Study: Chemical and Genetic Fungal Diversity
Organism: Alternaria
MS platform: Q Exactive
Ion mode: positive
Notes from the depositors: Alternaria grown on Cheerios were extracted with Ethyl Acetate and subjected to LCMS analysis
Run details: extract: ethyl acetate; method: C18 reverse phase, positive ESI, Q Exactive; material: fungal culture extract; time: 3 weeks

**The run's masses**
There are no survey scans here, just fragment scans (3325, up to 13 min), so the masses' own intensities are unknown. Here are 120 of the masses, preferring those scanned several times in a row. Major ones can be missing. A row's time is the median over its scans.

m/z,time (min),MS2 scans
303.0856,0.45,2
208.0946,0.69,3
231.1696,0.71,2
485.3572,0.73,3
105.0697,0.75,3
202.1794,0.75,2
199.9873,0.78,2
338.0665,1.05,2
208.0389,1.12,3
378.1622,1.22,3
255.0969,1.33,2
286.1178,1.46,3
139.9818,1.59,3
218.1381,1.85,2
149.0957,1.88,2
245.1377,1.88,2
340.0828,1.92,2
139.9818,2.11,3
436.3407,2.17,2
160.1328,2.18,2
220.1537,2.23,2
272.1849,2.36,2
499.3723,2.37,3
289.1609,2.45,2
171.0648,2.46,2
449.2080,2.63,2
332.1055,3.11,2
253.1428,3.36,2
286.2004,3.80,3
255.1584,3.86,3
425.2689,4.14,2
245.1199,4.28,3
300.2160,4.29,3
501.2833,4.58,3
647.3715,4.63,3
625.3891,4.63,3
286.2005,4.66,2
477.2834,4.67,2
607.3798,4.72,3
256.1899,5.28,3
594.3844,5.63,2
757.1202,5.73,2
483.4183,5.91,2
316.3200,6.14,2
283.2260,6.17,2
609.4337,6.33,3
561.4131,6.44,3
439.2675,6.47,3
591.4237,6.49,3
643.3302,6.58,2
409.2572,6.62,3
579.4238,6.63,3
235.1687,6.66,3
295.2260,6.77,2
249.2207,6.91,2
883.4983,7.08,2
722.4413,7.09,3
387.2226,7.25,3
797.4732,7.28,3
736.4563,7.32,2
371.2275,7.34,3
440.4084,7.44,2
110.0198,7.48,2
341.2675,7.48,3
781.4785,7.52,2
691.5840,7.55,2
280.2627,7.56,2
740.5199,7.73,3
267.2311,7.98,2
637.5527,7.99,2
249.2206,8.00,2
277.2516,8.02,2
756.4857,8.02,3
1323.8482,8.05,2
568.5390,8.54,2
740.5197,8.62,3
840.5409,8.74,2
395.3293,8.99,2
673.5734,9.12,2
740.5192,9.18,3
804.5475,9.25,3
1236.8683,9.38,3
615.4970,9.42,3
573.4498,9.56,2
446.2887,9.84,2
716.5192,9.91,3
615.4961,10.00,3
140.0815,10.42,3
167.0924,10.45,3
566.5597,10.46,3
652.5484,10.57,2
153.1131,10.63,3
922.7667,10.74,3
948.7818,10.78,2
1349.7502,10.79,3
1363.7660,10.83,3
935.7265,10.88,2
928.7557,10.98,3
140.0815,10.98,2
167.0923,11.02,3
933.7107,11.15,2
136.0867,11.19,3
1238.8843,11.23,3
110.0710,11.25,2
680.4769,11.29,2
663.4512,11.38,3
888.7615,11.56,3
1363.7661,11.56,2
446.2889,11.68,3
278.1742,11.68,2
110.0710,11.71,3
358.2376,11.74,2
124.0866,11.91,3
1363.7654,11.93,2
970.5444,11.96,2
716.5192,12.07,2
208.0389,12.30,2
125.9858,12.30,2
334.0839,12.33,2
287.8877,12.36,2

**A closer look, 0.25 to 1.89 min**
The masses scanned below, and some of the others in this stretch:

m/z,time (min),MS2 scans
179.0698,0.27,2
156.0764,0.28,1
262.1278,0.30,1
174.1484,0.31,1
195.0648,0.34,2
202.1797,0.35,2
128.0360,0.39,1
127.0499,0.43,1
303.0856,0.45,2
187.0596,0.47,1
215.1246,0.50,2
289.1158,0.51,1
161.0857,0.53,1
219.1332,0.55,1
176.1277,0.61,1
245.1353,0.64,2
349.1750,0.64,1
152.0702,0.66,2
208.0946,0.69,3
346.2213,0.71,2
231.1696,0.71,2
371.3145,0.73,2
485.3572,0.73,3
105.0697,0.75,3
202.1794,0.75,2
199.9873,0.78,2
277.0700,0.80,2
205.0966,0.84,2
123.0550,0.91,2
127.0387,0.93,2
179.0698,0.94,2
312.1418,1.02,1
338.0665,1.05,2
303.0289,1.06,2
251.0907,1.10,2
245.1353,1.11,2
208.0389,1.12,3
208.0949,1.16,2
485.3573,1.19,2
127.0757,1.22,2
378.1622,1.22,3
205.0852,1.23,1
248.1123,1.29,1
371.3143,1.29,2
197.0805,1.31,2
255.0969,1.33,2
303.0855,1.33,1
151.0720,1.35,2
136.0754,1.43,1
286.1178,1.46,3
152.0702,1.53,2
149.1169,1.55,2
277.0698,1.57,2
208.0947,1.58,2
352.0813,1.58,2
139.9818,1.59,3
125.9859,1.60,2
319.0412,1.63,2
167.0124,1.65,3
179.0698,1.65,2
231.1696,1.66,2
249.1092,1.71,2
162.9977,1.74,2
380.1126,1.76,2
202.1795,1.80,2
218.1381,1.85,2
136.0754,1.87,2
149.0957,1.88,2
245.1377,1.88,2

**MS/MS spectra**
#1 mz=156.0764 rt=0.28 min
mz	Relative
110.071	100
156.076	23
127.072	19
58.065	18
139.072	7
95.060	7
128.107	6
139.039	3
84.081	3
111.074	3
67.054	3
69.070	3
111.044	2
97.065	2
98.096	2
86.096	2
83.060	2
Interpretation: Likely formula C6H9N3O2 ([M+H]+, ion C6H10N3O2+).
Candidates for C6H9N3O2 [M+H]+, with the chance of each:
histidine, NC(Cc1c[nH]cn1)C(=O)O (48%)
none of these (52%)
Peak assignments:
156.076 C6H10N3O2+ (precursor)
110.071 C5H8N3+ loss of CH2O2
95.060 C5H7N2+ loss of CH3NO2
58.065 C3H8N+ loss of C3H2N2O2

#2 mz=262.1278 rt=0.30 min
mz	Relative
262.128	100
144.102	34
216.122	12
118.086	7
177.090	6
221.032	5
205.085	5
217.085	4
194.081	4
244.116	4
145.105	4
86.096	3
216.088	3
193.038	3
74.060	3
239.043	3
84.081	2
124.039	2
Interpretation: Likely formula C11H19NO6 ([M+H]+, ion C11H20NO6+).
Peak assignments:
262.128 C11H20NO6+ (precursor)
216.122 C10H18NO4+ loss of CH2O2
194.081 C10H12NO3+
144.102 C7H14NO2+ loss of C4H6O4
124.039 C6H6NO2+
118.086 C5H12NO2+ loss of C6H8O4
86.096 C5H12N+ loss of C6H8O6
84.081 C5H10N+ loss of C6H10O6
74.060 C3H8NO+ loss of C8H12O5

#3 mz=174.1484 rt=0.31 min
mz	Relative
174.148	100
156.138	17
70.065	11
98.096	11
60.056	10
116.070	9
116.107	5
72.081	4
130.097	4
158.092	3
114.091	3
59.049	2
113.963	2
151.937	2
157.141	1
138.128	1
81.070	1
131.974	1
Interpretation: The ion is C9H20NO2+.
Peak assignments:
174.148 C9H20NO2+ (precursor)
156.138 C9H18NO+ loss of H2O
138.128 C9H16N+ loss of 2 H2O
116.107 C6H14NO+ loss of C3H6O
116.070 C5H10NO2+ loss of C4H10
114.091 C6H12NO+ loss of C3H8O
98.096 C6H12N+ loss of C3H8O2
81.070 C6H9+
72.081 C4H10N+ loss of C5H10O2
70.065 C4H8N+ loss of C5H12O2
59.049 C3H7O+ loss of C6H13NO

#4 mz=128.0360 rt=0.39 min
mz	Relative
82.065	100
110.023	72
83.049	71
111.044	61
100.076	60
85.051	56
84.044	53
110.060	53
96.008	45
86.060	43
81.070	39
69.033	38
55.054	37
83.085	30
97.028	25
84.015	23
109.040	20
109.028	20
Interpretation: By mass alone: 69.033 C4H5O+. Formula: undetermined. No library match.

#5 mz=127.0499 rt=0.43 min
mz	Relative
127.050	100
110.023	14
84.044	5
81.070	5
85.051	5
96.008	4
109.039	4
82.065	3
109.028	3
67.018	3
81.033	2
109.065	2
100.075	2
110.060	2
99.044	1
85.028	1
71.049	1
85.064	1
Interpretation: Likely formula C5H6N2O2 ([M+H]+, ion C5H7N2O2+).
Candidates for C5H6N2O2 [M+H]+, with the chance of each:
Thymine, Cc1cnc(O)nc1O (15%)
none of these (85%)
Peak assignments:
127.050 C5H7N2O2+ (precursor)
110.023 C5H4NO2+ loss of NH3
109.039 C5H5N2O+ loss of H2O
96.008 C4H2NO2+ loss of CH5N
85.028 C4H5O2+ loss of CH2N2
84.044 C4H6NO+ loss of HNCO
71.049 C4H7O+ loss of CN2O
67.018 C4H3O+ loss of CH4N2O

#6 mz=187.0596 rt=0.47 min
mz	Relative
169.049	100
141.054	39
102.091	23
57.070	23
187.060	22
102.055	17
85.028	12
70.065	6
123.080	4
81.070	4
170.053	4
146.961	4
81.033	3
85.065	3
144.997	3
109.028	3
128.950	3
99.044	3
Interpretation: Likely formula C8H10O5 ([M+H]+, ion C8H11O5+).
Peak assignments:
187.060 C8H11O5+ (precursor)
169.049 C8H9O4+ loss of H2O
141.054 C7H9O3+ loss of CH2O2
85.028 C4H5O2+ loss of C4H6O3
57.070 C4H9+ loss of C4H2O5

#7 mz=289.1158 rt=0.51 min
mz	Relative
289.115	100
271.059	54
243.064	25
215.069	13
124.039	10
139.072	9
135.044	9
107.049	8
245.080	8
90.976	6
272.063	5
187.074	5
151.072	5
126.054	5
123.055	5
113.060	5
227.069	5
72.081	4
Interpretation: By mass alone: 126.054 C6H8NO2+, 124.039 C6H6NO2+, 123.055 C6H7N2O+, 113.060 C6H9O2+, 107.049 C7H7O+, 72.081 C4H10N+. Formula: undetermined. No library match.

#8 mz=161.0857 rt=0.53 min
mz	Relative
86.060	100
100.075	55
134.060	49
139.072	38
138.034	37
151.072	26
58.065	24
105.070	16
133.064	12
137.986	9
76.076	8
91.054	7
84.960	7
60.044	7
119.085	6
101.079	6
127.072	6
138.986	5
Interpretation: By mass alone: 100.075 C5H10NO+, 86.060 C4H8NO+, 58.065 C3H8N+. Formula: undetermined. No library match.

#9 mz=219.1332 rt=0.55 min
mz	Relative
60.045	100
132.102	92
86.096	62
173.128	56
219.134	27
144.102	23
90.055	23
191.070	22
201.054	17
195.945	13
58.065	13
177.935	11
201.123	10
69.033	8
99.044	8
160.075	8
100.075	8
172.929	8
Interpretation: Formula C9H18N2O4, ion [M+H]+. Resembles Serylleucine (N(C(=O)C(N)CO)C(CC(C)C)C(=O)O) but not peak for peak; possibly an isomer.
Peak assignments:
219.134 C9H19N2O4+ (precursor)
201.123 C9H17N2O3+ loss of H2O
173.128 C8H17N2O2+ loss of CH2O2
132.102 C6H14NO2+ loss of C3H5NO2
90.055 C3H8NO2+ loss of C6H11NO2
86.096 C5H12N+ loss of C4H7NO4
60.045 C2H6NO+ loss of C7H13NO3

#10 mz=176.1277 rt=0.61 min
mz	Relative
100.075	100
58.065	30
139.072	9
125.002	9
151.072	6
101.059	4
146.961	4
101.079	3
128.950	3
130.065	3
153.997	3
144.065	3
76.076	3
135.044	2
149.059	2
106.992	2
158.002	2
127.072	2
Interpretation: Likely formula C8H17NO3 ([M+H]+, ion C8H18NO3+).
Peak assignments:
101.059 C5H9O2+ loss of C3H9NO
100.075 C5H10NO+ loss of C3H8O2
58.065 C3H8N+ loss of C5H10O3

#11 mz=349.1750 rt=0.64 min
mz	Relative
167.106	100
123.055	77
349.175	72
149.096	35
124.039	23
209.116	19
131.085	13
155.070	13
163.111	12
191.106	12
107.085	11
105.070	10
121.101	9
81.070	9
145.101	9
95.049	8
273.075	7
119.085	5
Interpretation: Candidate ion formulas, none certain: C18H25N2O5+, score 0.73. Top candidate: [M+H]+ of C18H24N2O5. Under C18H25N2O5+: peaks explained: 209.116 C12H17O3+, 191.106 C12H15O2+, 167.106 C10H15O2+, 163.111 C11H15O+, 155.070 C8H11O3+, 149.096 C10H13O+, 145.101 C11H13+, 131.085 C10H11+, 124.039 C6H6NO2+, 123.055 C6H7N2O+, 119.085 C9H11+, 107.085 C8H11+, 105.070 C8H9+, 95.049 C6H7O+, 81.070 C6H9+. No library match.

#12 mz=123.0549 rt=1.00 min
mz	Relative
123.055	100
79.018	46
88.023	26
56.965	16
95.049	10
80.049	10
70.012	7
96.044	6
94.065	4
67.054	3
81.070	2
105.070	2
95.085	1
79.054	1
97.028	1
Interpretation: Likely formula C6H6N2O ([M+H]+, ion C6H7N2O+).
Candidates for C6H6N2O [M+H]+, with the chance of each:
Nicotinamide, NC(=O)c1cccnc1 (20%)
none of these (80%)
Peak assignments:
123.055 C6H7N2O+ (precursor)
96.044 C5H6NO+ loss of HCN
80.049 C5H6N+ loss of HNCO
79.018 C5H3O+ loss of CH4N2
67.054 C5H7+ loss of CN2O

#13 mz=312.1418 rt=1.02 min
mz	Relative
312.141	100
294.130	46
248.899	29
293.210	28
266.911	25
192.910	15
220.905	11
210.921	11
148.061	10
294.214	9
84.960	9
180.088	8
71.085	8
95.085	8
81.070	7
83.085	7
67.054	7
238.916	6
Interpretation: Precursor loses H2O to 294.130. By mass alone: 148.061 C6H6N5+, 95.085 C7H11+, 83.085 C6H11+, 81.070 C6H9+, 71.085 C5H11+, 67.054 C5H7+. Formula: undetermined. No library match.

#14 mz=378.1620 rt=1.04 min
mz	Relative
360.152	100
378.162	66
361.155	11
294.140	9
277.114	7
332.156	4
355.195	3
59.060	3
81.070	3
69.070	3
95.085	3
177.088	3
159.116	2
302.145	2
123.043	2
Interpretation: Best ion formula, uncertain: C16H25N3NaO6+. A better scan would help confirm this.
Peak assignments:
378.162 C16H25N3NaO6+ (precursor)
360.152 C16H23N3NaO5+ loss of H2O

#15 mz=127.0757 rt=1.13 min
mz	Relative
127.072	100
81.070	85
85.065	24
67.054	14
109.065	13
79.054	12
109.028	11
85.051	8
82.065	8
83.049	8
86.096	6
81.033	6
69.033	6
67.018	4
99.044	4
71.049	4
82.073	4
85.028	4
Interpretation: Precursor loses H2O to 109.065, C2H2O to 85.065, CH2O2 to 81.070, C2H4O2 to 67.054. By mass alone: 109.065 C7H9O+, 85.065 C5H9O+, 83.049 C5H7O+, 82.065 C5H8N+, 81.070 C6H9+, 81.033 C5H5O+, 79.054 C6H7+, 69.033 C4H5O+, 67.054 C5H7+. Formula: undetermined. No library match.

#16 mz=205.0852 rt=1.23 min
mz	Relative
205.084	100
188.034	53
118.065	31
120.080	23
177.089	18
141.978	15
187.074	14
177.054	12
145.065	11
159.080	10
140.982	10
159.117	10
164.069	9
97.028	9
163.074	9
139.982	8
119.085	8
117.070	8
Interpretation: Precursor loses H2O to 187.074, C2H4 to 177.054, CH2O2 to 159.080, C2H4O2 to 145.065. By mass alone: 119.085 C9H11+, 117.070 C9H9+, 97.028 C5H5O2+. Formula: undetermined. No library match.

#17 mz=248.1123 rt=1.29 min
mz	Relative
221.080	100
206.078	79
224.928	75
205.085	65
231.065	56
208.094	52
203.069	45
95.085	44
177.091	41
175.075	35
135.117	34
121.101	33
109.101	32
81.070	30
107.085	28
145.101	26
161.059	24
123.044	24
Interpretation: Best ion formula, uncertain: C10H18NO6+. A better scan would help confirm this.

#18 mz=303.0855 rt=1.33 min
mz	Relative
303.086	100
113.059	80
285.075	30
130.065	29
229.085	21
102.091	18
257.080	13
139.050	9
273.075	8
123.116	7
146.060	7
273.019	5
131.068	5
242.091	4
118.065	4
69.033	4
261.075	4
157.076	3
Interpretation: Likely formula C16H14O6 ([M+H]+, ion C16H15O6+).
Peak assignments:
303.086 C16H15O6+ (precursor)
285.075 C16H13O5+ loss of H2O
273.075 C15H13O5+ loss of CH2O
261.075 C14H13O5+ loss of C2H2O
257.080 C15H13O4+ loss of CH2O2
229.085 C14H13O3+ loss of C2H2O3
113.059 C6H9O2+ loss of C10H6O4
69.033 C4H5O+

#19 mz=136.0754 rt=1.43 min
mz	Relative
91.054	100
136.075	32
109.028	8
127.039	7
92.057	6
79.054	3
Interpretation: The ion is C8H10NO+.
Peak assignments:
136.075 C8H10NO+ (precursor)
91.054 C7H7+ loss of CH3NO

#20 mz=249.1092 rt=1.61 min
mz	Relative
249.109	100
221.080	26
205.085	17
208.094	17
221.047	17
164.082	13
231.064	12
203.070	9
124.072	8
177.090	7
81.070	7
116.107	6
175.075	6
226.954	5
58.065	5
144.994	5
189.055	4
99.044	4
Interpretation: Best ion formula, uncertain: C12H18NaO4+. Another ion of the same compound would help confirm this.

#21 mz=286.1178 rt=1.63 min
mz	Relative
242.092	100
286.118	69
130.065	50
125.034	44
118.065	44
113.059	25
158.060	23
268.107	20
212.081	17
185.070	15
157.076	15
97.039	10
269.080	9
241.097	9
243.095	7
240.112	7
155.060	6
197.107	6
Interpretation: Likely formula C15H15N3O3 ([M+H]+, ion C15H16N3O3+).
Candidates, with the chance of each:
CC(O)C1NC(=O)C(=Cc2c[nH]c3ccccc23)NC1=O as [M+H]+ (in silico) (11%)
CC(O)C1NC(=O)C2CC3(O)c4ccccc4NC3N2C1=O as [M+H-H2O]+ (5%)
3-(3-hydroxypropylamino)-4-(1H-indol-3-yl)pyrrole-2,5-dione, O=C1NC(=O)C(c2c[nH]c3ccccc23)=C1NCCCO as [M+H]+ (4%)
none of these (80%)
Peak assignments:
286.118 C15H16N3O3+ (precursor)
268.107 C15H14N3O2+ loss of H2O
242.092 C13H12N3O2+ loss of C2H4O
241.097 C14H13N2O2+ loss of CH3NO
240.112 C14H14N3O+ loss of CH2O2
212.081 C12H10N3O+ loss of C3H6O2
197.107 C13H13N2+ loss of C2H3NO3
185.070 C11H9N2O+ loss of C4H7NO2
158.060 C10H8NO+ loss of C5H8N2O2
157.076 C10H9N2+ loss of C5H7NO3
155.060 C10H7N2+ loss of C5H9NO3
130.065 C9H8N+ loss of C6H8N2O3
125.034 C5H5N2O2+ loss of C10H11NO
118.065 C8H8N+ loss of C7H8N2O3
113.059 C6H9O2+ loss of C9H7N3O
97.039 C4H5N2O+ loss of C11H11NO2

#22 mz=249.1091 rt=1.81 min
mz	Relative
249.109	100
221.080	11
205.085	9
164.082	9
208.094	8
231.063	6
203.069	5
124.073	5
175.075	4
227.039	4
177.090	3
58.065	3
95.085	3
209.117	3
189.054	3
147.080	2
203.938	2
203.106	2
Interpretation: The ion is C12H18NaO4+. Another ion of the same compound would help confirm this.

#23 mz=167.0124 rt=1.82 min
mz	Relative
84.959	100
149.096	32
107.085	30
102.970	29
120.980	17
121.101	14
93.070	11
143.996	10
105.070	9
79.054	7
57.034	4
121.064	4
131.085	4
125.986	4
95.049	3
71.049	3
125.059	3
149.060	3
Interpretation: Likely calcium adduct ion: CaC5H7N2O2+. A better scan would help confirm this.

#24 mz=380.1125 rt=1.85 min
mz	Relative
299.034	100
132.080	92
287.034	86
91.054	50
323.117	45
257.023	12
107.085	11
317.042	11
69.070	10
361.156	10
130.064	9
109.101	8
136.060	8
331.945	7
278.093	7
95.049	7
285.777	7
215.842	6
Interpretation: Candidate ion formulas, none certain: C21H18NO6+, score 0.55; C16H23NNaO6S+, score 0.20. Under C21H18NO6+: fragment formulas: 132.080 C9H10N+, 130.064 C9H8N+, 107.085 C8H11+, 95.049 C6H7O+, 91.054 C7H7+, 69.070 C5H9+. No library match.

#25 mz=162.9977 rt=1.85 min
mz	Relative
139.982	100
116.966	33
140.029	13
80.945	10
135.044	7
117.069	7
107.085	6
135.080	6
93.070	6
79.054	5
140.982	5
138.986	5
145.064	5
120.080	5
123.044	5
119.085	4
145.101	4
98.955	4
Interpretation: Likely inorganic or metal-containing ion. A better scan would help confirm this.

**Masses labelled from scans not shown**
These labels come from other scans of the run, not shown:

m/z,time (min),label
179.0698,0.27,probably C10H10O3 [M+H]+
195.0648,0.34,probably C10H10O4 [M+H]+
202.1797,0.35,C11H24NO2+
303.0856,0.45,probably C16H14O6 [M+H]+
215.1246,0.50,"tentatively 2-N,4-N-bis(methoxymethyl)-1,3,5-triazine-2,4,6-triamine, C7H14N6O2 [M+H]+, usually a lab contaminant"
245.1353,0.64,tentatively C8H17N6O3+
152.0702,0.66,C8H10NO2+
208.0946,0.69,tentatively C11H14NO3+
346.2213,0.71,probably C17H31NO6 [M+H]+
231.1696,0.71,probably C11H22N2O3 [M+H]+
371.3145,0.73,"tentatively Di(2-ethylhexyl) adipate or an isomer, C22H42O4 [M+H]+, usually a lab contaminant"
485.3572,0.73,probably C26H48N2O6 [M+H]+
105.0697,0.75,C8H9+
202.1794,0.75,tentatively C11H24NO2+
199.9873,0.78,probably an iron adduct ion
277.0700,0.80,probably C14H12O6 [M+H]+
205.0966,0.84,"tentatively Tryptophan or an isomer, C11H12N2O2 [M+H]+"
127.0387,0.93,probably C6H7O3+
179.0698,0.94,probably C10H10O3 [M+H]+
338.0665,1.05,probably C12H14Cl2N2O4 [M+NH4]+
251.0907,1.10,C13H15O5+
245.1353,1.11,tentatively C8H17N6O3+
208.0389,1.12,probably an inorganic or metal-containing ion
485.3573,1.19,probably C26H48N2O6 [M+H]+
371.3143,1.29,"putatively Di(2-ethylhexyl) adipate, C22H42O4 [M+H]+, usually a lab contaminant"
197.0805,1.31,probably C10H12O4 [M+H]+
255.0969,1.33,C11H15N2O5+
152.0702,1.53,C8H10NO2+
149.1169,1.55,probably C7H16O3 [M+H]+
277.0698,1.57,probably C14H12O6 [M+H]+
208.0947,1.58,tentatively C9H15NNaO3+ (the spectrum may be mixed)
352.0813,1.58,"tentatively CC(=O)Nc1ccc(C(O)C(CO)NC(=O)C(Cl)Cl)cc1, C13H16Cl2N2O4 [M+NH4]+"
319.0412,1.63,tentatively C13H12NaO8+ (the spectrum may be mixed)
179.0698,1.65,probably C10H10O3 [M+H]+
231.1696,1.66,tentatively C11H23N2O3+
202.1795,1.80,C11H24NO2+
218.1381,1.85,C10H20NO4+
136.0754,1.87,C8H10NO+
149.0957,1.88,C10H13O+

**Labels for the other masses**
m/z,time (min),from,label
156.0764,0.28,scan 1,probably C6H9N3O2 [M+H]+
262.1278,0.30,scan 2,probably C11H19NO6 [M+H]+
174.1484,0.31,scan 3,C9H20NO2+
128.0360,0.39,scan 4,no label
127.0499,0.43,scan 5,probably C5H6N2O2 [M+H]+
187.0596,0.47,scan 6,probably C8H10O5 [M+H]+
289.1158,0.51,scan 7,no label
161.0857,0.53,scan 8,no label
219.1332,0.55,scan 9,"tentatively Serylleucine or an isomer, C9H18N2O4 [M+H]+"
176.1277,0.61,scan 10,probably C8H17NO3 [M+H]+
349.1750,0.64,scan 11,no label
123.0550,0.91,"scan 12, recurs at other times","probably C6H6N2O [M+H]+ (perhaps background, or a peak's tail)"
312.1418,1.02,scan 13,no label
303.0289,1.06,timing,probably [M+H-H2O]+ of the molecule that gives 338.0665 (C12H14Cl2N2O4)
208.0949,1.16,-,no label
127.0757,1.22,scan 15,no label
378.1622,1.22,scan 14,tentatively C16H25N3NaO6+
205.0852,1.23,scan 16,no label
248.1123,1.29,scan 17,tentatively C10H18NO6+
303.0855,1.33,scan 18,probably C16H14O6 [M+H]+
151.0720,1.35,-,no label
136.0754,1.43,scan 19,C8H10NO+
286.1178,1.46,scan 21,probably C15H15N3O3 [M+H]+
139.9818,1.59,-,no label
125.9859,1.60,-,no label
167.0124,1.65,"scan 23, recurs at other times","probably a calcium adduct ion (perhaps background, or a peak's tail)"
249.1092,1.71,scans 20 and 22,tentatively C12H18NaO4+
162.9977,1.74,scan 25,probably an inorganic or metal-containing ion
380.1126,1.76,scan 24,no label
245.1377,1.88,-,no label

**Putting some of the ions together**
- At 1.05 min, 2 masses probably come from one molecule, C12H14Cl2N2O4: 338.0665 [M+NH4]+ and 303.0289 [M+H-H2O]+.